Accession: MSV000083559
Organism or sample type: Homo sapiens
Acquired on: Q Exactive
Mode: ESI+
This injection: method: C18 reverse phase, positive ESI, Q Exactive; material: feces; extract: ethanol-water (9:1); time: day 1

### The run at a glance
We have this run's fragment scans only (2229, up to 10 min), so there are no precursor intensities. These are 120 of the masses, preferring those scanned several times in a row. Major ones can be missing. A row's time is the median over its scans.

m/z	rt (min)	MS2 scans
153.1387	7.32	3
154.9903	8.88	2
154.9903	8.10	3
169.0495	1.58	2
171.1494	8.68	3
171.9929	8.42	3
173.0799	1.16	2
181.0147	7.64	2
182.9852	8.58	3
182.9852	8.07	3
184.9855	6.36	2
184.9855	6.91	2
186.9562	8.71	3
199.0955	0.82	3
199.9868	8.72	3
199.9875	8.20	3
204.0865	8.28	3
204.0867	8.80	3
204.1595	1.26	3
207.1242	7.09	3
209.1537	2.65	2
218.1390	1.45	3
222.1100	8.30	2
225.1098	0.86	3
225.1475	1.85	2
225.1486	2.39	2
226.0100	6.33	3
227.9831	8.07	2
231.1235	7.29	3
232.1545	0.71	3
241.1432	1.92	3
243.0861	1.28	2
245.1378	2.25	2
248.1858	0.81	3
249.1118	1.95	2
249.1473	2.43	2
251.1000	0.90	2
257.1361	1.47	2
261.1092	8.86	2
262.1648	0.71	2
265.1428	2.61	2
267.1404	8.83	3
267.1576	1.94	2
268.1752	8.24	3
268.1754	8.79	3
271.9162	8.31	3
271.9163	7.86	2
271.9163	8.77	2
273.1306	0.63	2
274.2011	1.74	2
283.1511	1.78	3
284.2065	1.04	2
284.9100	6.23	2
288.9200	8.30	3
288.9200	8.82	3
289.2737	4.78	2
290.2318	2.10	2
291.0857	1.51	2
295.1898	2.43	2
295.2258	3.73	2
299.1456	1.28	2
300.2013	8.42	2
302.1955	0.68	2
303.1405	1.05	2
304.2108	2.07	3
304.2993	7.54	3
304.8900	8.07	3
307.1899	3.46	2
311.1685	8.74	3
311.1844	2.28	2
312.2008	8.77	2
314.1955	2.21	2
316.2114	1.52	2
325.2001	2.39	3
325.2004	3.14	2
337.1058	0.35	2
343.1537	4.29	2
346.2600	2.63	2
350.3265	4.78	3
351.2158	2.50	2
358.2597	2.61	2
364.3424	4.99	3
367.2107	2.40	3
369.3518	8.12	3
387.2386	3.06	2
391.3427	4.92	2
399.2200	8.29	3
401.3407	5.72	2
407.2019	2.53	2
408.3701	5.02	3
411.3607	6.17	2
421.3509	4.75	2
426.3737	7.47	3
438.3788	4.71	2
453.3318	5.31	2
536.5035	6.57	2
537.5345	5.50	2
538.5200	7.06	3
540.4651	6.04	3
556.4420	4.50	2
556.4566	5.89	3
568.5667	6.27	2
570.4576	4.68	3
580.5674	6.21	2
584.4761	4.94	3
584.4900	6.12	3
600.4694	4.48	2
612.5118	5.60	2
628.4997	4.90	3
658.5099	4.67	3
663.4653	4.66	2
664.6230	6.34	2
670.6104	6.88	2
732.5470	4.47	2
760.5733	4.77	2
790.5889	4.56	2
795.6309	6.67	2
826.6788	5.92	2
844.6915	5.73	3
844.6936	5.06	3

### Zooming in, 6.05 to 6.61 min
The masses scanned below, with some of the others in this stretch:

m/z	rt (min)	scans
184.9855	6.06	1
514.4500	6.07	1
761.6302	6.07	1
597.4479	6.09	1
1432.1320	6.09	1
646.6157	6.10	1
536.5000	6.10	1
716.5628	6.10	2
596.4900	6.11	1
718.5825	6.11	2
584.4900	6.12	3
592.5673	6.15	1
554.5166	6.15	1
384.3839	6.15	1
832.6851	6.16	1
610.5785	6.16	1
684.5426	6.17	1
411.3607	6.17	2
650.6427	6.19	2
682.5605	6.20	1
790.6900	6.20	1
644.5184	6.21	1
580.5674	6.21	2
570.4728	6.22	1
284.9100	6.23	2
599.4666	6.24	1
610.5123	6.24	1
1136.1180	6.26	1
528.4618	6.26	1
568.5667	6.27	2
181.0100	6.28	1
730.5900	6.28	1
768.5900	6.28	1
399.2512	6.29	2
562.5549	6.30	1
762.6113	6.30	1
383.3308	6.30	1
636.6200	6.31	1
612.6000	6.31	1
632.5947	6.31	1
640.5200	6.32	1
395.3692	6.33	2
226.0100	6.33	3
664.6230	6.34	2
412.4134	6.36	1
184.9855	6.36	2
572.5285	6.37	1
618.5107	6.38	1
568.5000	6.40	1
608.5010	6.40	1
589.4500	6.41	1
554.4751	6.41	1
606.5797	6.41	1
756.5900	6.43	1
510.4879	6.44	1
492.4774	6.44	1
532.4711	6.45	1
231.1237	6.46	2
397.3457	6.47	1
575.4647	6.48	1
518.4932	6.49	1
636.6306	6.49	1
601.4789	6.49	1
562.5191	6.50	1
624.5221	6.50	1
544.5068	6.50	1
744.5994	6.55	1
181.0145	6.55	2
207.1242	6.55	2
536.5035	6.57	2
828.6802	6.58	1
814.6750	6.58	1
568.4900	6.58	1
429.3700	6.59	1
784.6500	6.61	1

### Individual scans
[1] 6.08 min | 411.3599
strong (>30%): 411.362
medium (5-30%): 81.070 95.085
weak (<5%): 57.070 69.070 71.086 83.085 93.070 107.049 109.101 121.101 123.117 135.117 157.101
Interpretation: Peaks explained: 157.101 C12H13+, 123.117 C9H15+, 95.085 C7H11+, 81.070 C6H9+. Ion C29H47O+, likely [M+H]+ of C29H46O; structure open. Likely class: Steroids and steroid derivatives.
Ranked candidates: 32% Stigmasta-3,5-dien-7-one, CCC(CCC(C)C1CCC2C3C(=O)C=C4C=CCCC4(C)C3CCC12C)C(C)C as [M+H]+; 6% CCC(CCC(C)C1CCC2C3C(=O)C=C4CC(O)CCC4(C)C3CCC12C)C(C)C as [M+H-H2O]+; 4% Stigmasta-4,6-dien-3-one, CCC(CCC(C)C1CCC2C3C=CC4=CC(=O)CCC4(C)C3CCC12C)C(C)C as [M+H]+; 58% none of these

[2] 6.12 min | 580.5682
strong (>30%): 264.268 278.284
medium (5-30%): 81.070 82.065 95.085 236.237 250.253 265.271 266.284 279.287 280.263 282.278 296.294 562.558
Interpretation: Assigned ions: 296.294 C19H38NO+, 278.284 C19H36N+, 266.284 C18H36N+, 264.268 C18H34N+, 250.253 C17H32N+, 236.237 C16H30N+. ceramide; Cer 37:1;O2; C37H73NO3; [M+H]+.

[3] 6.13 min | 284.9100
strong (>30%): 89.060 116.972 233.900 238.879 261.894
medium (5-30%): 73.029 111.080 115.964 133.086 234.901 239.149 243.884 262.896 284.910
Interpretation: Reads as inorganic or metal-containing ion.

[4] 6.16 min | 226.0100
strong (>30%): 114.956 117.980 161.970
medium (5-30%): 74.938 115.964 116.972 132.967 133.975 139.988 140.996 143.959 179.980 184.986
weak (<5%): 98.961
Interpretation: Reads as inorganic or metal-containing ion.

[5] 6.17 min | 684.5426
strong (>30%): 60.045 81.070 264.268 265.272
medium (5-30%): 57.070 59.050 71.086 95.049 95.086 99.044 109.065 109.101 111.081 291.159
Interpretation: [M+H]+ of HexCer 18:1;O2/15:1, C39H73NO8 (rule-based lipid annotation).

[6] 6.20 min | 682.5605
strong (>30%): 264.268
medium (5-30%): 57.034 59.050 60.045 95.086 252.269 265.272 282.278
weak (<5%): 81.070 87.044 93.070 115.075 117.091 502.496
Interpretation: Small ions: 95.086 C7H11+, 60.045 C2H6NO+, 59.050 C3H7O+, 57.034 C3H5O+. Ranked ion formulas (unconfirmed): C40H76NO7+ 0.57. Top candidate: [M+H]+ of C40H75NO7.

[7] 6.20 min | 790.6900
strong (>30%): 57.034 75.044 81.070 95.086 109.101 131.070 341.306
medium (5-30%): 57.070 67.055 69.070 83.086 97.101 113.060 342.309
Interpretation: Ion C49H92NO6+, likely [M+NH4]+ of C49H88O6; structure open. A better scan would help confirm this.

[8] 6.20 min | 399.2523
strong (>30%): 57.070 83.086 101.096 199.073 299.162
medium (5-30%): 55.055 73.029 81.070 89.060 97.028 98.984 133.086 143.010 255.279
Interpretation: Peaks explained: 199.073 C6H16O5P+, 57.070 C4H9+. C18H39O7P, seen as [M+H]+; assigned to Tri(butoxyethyl)phosphate, CCCCOCCOP(=O)(OCCOCCCC)OCCOCCCC. Likely class: Organic phosphoric acids and derivatives.
Ranked candidates for C18H39O7P [M+H]+: 95% Tri(butoxyethyl)phosphate, CCCCOCCOP(=O)(OCCOCCCC)OCCOCCCC; 5% none of these

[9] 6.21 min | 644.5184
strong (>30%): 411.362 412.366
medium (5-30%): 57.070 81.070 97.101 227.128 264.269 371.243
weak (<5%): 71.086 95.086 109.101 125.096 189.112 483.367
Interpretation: Small ions: 97.101 C7H13+, 81.070 C6H9+, 57.070 C4H9+.

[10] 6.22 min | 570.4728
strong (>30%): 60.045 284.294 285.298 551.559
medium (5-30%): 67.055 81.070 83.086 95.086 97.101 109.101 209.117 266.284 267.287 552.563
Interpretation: Small ions: 109.101 C8H13+, 95.086 C7H11+, 81.070 C6H9+, 67.055 C5H7+, 60.045 C2H6NO+.

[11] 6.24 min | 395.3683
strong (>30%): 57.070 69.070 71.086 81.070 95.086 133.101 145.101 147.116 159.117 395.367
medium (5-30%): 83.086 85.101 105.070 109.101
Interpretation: Fragments: 159.117 C12H15+, 145.101 C11H13+, 95.086 C7H11+, 81.070 C6H9+. Ion C29H47+, likely [M+H-2H2O]+ of C29H50O2; structure open. Likely class: Steroids and steroid derivatives.

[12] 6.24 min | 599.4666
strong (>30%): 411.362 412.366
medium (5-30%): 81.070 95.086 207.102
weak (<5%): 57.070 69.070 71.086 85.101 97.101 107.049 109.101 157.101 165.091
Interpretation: Ion C38H63O5+, likely [M+H]+ of C38H62O5; structure open. Likely class: Steroids and steroid derivatives.
Ranked candidates for C38H62O5 [M+H]+: 13% CCC(CCC(C)C1CCC2C3C(=O)C=C4CC(OC(=O)CCCCCCCC(=O)O)CCC4(C)C3CCC12C)C(C)C (in silico); 6% CCCCCCCCCCCCC=CC12C(=O)OC3(C)OC4(C)OC(=O)C(=CC1CCCCCCCCCCCC)C4C32; 81% none of these

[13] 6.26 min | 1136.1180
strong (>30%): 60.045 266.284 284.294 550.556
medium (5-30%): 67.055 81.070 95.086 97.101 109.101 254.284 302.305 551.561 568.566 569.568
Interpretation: Ion formula probably C72H147N2O6+. Another ion of the same compound would help confirm this.

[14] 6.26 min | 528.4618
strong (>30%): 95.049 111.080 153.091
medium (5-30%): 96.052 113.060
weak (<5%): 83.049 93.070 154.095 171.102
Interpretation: Ion formula probably C31H62NO5+. Another ion of the same compound would help confirm this.

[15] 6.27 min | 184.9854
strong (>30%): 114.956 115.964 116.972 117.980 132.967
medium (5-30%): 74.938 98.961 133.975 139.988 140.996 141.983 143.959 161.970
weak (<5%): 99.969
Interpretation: Reads as inorganic or metal-containing ion.

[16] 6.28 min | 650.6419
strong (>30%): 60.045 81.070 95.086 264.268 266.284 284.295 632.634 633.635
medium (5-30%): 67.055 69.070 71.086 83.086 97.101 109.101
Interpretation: Assigned product ions: 632.634 C42H82NO2+, 284.295 C18H38NO+, 266.284 C18H36N+, 264.268 C18H34N+. [M+H]+ of Cer 18:1;O2/24:0, C42H83NO3 (rule-based lipid annotation).

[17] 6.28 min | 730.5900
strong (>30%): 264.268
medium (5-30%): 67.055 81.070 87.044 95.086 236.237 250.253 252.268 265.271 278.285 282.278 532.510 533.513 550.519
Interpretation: Small ions: 95.086 C7H11+, 87.044 C4H7O2+, 81.070 C6H9+, 67.055 C5H7+. Ranked ion formulas (unconfirmed): C45H81NO4P+ 0.10.

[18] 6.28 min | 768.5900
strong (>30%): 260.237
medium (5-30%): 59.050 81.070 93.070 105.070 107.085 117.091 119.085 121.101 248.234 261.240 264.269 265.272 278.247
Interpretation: Small ions: 121.101 C9H13+, 119.085 C9H11+, 93.070 C7H9+, 81.070 C6H9+, 59.050 C3H7O+.

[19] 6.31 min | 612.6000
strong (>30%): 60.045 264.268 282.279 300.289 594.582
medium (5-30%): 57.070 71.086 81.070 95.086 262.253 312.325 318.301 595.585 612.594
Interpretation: Small ions: 95.086 C7H11+, 81.070 C6H9+, 71.086 C5H11+, 60.045 C2H6NO+, 57.070 C4H9+.

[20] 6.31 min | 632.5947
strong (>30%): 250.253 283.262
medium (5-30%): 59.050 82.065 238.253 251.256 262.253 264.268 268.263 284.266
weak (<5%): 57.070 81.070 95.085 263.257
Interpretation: Probably Cer 41:3;O2, C41H77NO3, as [M+H]+. A better scan would help confirm this.

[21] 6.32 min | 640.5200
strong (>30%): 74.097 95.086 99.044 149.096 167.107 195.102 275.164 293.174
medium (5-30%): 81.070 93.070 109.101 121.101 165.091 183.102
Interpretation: Small ions: 109.101 C8H13+, 95.086 C7H11+, 93.070 C7H9+, 81.070 C6H9+, 74.097 C4H12N+.

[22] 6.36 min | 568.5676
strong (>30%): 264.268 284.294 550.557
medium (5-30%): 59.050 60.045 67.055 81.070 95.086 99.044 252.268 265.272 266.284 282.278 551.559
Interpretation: Assigned product ions: 550.557 C36H72NO2+, 284.294 C18H38NO+, 264.268 C18H34N+, 60.045 C2H6NO+. Ion C36H74NO3+, likely [M+H]+ of C36H73NO3; structure open. Likely class: Sphingolipids.

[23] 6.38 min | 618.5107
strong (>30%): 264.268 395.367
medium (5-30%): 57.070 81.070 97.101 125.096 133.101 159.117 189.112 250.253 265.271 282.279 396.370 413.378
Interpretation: Fragments: 395.367 C29H47+, 264.268 C18H34N+. Ion formula probably C38H68NO5+.

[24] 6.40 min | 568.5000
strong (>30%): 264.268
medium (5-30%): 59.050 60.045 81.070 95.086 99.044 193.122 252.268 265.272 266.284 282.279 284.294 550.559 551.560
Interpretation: Small ions: 95.086 C7H11+, 81.070 C6H9+, 60.045 C2H6NO+, 59.050 C3H7O+.

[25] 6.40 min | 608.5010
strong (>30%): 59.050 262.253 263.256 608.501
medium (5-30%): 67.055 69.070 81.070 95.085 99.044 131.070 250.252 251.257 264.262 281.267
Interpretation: Fragment formulas: 262.253 C18H32N+, 250.252 C17H32N+, 67.055 C5H7+, 59.050 C3H7O+. Tentatively the lipid Cer 40:8;O2 (C40H65NO3, [M+H]+).

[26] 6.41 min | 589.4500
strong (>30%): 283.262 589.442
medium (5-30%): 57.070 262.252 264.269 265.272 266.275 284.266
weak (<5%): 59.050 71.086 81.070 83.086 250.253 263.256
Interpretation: Ranked ion formulas (unconfirmed): C35H62N2O3P+ 0.62. Top candidate: [M+H]+ of C35H61N2O3P. Under C35H62N2O3P+: peaks explained: 264.269 C18H34N+, 262.252 C18H32N+, 57.070 C4H9+.

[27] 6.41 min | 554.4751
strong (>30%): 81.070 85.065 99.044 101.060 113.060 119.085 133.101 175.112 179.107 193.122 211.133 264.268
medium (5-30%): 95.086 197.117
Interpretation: Small ions: 133.101 C10H13+, 119.085 C9H11+, 95.086 C7H11+, 81.070 C6H9+. Ranked ion formulas (unconfirmed): C33H64NO5+ 0.46.

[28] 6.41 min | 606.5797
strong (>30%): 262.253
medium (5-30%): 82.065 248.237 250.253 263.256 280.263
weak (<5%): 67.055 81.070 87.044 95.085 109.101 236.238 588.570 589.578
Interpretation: Assigned product ions: 280.263 C18H34NO+, 262.253 C18H32N+, 250.253 C17H32N+. Tentatively the lipid Cer 39:2;O2 (C39H75NO3, [M+H]+).

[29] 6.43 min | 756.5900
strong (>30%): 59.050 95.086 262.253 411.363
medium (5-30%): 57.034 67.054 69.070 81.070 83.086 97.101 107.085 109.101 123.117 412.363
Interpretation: Assigned ions: 411.363 C29H47O+, 262.253 C18H32N+, 95.086 C7H11+, 59.050 C3H7O+. Probably PE 38:1, C43H84NO8P, as [M+H-H2O]+.

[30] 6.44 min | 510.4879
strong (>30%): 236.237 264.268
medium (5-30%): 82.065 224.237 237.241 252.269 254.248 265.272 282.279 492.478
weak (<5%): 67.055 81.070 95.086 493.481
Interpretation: Peaks explained: 264.268 C18H34N+, 254.248 C16H32NO+, 236.237 C16H30N+, 224.237 C15H30N+. Fragments are those of a ceramide. Mass fits Cer 32:1;O2, C32H63NO3, as [M+H]+.

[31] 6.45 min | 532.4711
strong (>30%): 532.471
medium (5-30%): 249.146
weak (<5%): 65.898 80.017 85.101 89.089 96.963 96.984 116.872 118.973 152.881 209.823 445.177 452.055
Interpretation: Appears at about the same time as scan 30, and together they fit one molecule, C32H63NO3, as [M+H]+ there and [M+Na]+ here. That would make the ion C32H63NNaO3+.

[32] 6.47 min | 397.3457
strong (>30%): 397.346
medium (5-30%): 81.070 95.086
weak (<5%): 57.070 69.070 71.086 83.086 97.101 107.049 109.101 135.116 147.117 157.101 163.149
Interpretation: Assigned ions: 135.116 C10H15+, 109.101 C8H13+, 107.049 C7H7O+, 95.086 C7H11+, 81.070 C6H9+, 57.070 C4H9+. Ion C28H45O+, likely [M+H]+ of C28H44O; structure open. Likely class: Steroids and steroid derivatives.
Ranked candidates for C28H44O [M+H]+: 10% campesta-3,5-dien-7-one, CC(C)C(C)CCC(C)C1CCC2C3C(=O)C=C4C=CCCC4(C)C3CCC12C; 90% none of these

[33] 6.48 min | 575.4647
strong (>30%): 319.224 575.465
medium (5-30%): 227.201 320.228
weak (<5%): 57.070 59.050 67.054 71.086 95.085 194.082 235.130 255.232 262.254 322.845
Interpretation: Ion C34H64NaO5+, likely [M+Na]+ of C34H64O5; structure open. Another ion of the same compound would help confirm this.

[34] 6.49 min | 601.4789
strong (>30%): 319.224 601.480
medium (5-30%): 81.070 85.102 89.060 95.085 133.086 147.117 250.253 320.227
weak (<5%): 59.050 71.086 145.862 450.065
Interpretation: Ion C36H66NaO5+, likely [M+Na]+ of C36H66O5; structure open. Another ion of the same compound would help confirm this.

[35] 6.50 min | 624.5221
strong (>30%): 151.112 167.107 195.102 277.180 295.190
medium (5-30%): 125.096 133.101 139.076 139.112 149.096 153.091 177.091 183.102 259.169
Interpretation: Peaks explained: 277.180 C17H25O3+, 195.102 C11H15O3+, 167.107 C10H15O2+. Ion C37H70NO6+, likely [M+NH4]+ of C37H66O6; structure open.

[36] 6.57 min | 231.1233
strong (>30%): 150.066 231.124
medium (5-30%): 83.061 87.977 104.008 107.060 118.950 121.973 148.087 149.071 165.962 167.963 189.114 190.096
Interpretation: Losses from the precursor: C2H2O to 189.114. Ion formula probably C12H15N4O+. The call may need more than this one scan.

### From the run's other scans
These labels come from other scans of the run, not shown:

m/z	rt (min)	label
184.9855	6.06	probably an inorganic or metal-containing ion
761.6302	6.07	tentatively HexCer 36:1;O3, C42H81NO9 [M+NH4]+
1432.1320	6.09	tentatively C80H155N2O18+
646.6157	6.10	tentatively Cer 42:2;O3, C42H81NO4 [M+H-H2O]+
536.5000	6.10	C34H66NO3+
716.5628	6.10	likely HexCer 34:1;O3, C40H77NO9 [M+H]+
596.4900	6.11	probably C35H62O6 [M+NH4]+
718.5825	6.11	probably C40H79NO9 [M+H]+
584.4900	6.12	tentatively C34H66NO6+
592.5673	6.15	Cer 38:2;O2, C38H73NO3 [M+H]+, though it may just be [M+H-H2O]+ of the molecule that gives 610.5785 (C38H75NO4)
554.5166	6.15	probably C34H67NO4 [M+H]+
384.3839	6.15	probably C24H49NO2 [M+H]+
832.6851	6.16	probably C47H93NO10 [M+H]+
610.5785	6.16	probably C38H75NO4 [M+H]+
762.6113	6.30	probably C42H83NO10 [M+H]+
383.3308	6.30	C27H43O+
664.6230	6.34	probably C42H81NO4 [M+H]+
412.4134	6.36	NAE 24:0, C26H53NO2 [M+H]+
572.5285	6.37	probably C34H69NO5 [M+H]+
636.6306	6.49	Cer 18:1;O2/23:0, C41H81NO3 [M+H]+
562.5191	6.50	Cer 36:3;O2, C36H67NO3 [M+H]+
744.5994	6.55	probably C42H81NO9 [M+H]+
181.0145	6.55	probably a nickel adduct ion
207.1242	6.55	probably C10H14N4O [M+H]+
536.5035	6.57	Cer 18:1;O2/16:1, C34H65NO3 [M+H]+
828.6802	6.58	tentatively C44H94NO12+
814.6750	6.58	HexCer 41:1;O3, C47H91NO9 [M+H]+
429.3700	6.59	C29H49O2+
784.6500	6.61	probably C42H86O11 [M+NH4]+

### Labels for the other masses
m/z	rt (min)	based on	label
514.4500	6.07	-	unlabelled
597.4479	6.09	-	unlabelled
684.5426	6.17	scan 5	HexCer 18:1;O2/15:1, C39H73NO8 [M+H]+
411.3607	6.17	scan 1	probably C29H46O [M+H]+
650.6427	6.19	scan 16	Cer 18:1;O2/24:0, C42H83NO3 [M+H]+
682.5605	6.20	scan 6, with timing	probably [M+H-2H2O]+ of the molecule that gives 718.5825 (C40H79NO9)
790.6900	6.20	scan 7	probably C49H88O6 [M+NH4]+
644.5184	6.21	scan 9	unlabelled
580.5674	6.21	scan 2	Cer 37:1;O2, C37H73NO3 [M+H]+
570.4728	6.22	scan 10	unlabelled
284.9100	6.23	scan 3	probably an inorganic or metal-containing ion
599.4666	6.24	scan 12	probably C38H62O5 [M+H]+
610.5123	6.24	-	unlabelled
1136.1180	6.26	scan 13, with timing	probably [2M+H]+ of the molecule that gives 568.5667 (C36H73NO3)
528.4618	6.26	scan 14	tentatively C31H62NO5+
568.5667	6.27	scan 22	probably C36H73NO3 [M+H]+
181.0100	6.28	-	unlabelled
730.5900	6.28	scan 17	unlabelled
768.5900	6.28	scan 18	unlabelled
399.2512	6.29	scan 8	Tri(butoxyethyl)phosphate, C18H39O7P [M+H]+, usually a lab contaminant
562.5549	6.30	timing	probably [M+H-H2O]+ of the molecule that gives 580.5674 (Cer 37:1;O2)
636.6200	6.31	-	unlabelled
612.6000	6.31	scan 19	unlabelled
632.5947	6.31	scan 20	likely Cer 41:3;O2, C41H77NO3 [M+H]+
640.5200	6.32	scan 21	unlabelled
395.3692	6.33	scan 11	probably C29H50O2 [M+H-2H2O]+
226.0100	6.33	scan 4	probably an inorganic or metal-containing ion
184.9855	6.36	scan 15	probably an inorganic or metal-containing ion
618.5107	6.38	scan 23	tentatively C38H68NO5+
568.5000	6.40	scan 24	unlabelled
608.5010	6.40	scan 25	tentatively Cer 40:8;O2, C40H65NO3 [M+H]+
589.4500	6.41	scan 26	unlabelled
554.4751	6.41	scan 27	unlabelled
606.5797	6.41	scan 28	tentatively Cer 39:2;O2, C39H75NO3 [M+H]+
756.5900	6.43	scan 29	likely PE 38:1, C43H84NO8P [M+H-H2O]+
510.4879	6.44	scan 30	Cer 32:1;O2, C32H63NO3 [M+H]+
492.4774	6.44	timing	probably [M+H-H2O]+ of the molecule that gives 510.4879 (Cer 32:1;O2)
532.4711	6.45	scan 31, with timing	probably [M+Na]+ of the molecule that gives 510.4879 (Cer 32:1;O2)
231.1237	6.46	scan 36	tentatively C12H15N4O+
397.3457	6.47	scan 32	probably C28H44O [M+H]+
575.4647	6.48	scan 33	probably C34H64O5 [M+Na]+
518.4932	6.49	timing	probably [M+H-H2O]+ of the molecule that gives 536.5035 (Cer 18:1;O2/16:1)
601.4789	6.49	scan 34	probably C36H66O5 [M+Na]+
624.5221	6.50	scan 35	probably C37H66O6 [M+NH4]+
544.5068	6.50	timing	probably [M+H-H2O]+ of the molecule that gives 562.5191 (Cer 36:3;O2)
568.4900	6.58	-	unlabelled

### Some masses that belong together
- At 6.11 min, 2 masses probably come from one molecule, C40H79NO9: 718.5825 [M+H]+ and 682.5605 [M+H-2H2O]+.
- At 6.21 min, 2 masses probably come from one molecule, Cer 37:1;O2 (C37H73NO3): 580.5674 [M+H]+ and 562.5549 [M+H-H2O]+.
- At 6.27 min, 2 masses probably come from one molecule, C36H73NO3: 568.5667 [M+H]+ and 1136.1180 [2M+H]+.
- At 6.44 min, 3 masses probably come from one molecule, Cer 32:1;O2 (C32H63NO3): 510.4879 [M+H]+, 532.4711 [M+Na]+ and 492.4774 [M+H-H2O]+.
- At 6.50 min, 2 masses probably come from one molecule, Cer 36:3;O2 (C36H67NO3): 562.5191 [M+H]+ and 544.5068 [M+H-H2O]+.
- At 6.57 min, 2 masses probably come from one molecule, Cer 18:1;O2/16:1 (C34H65NO3): 536.5035 [M+H]+ and 518.4932 [M+H-H2O]+.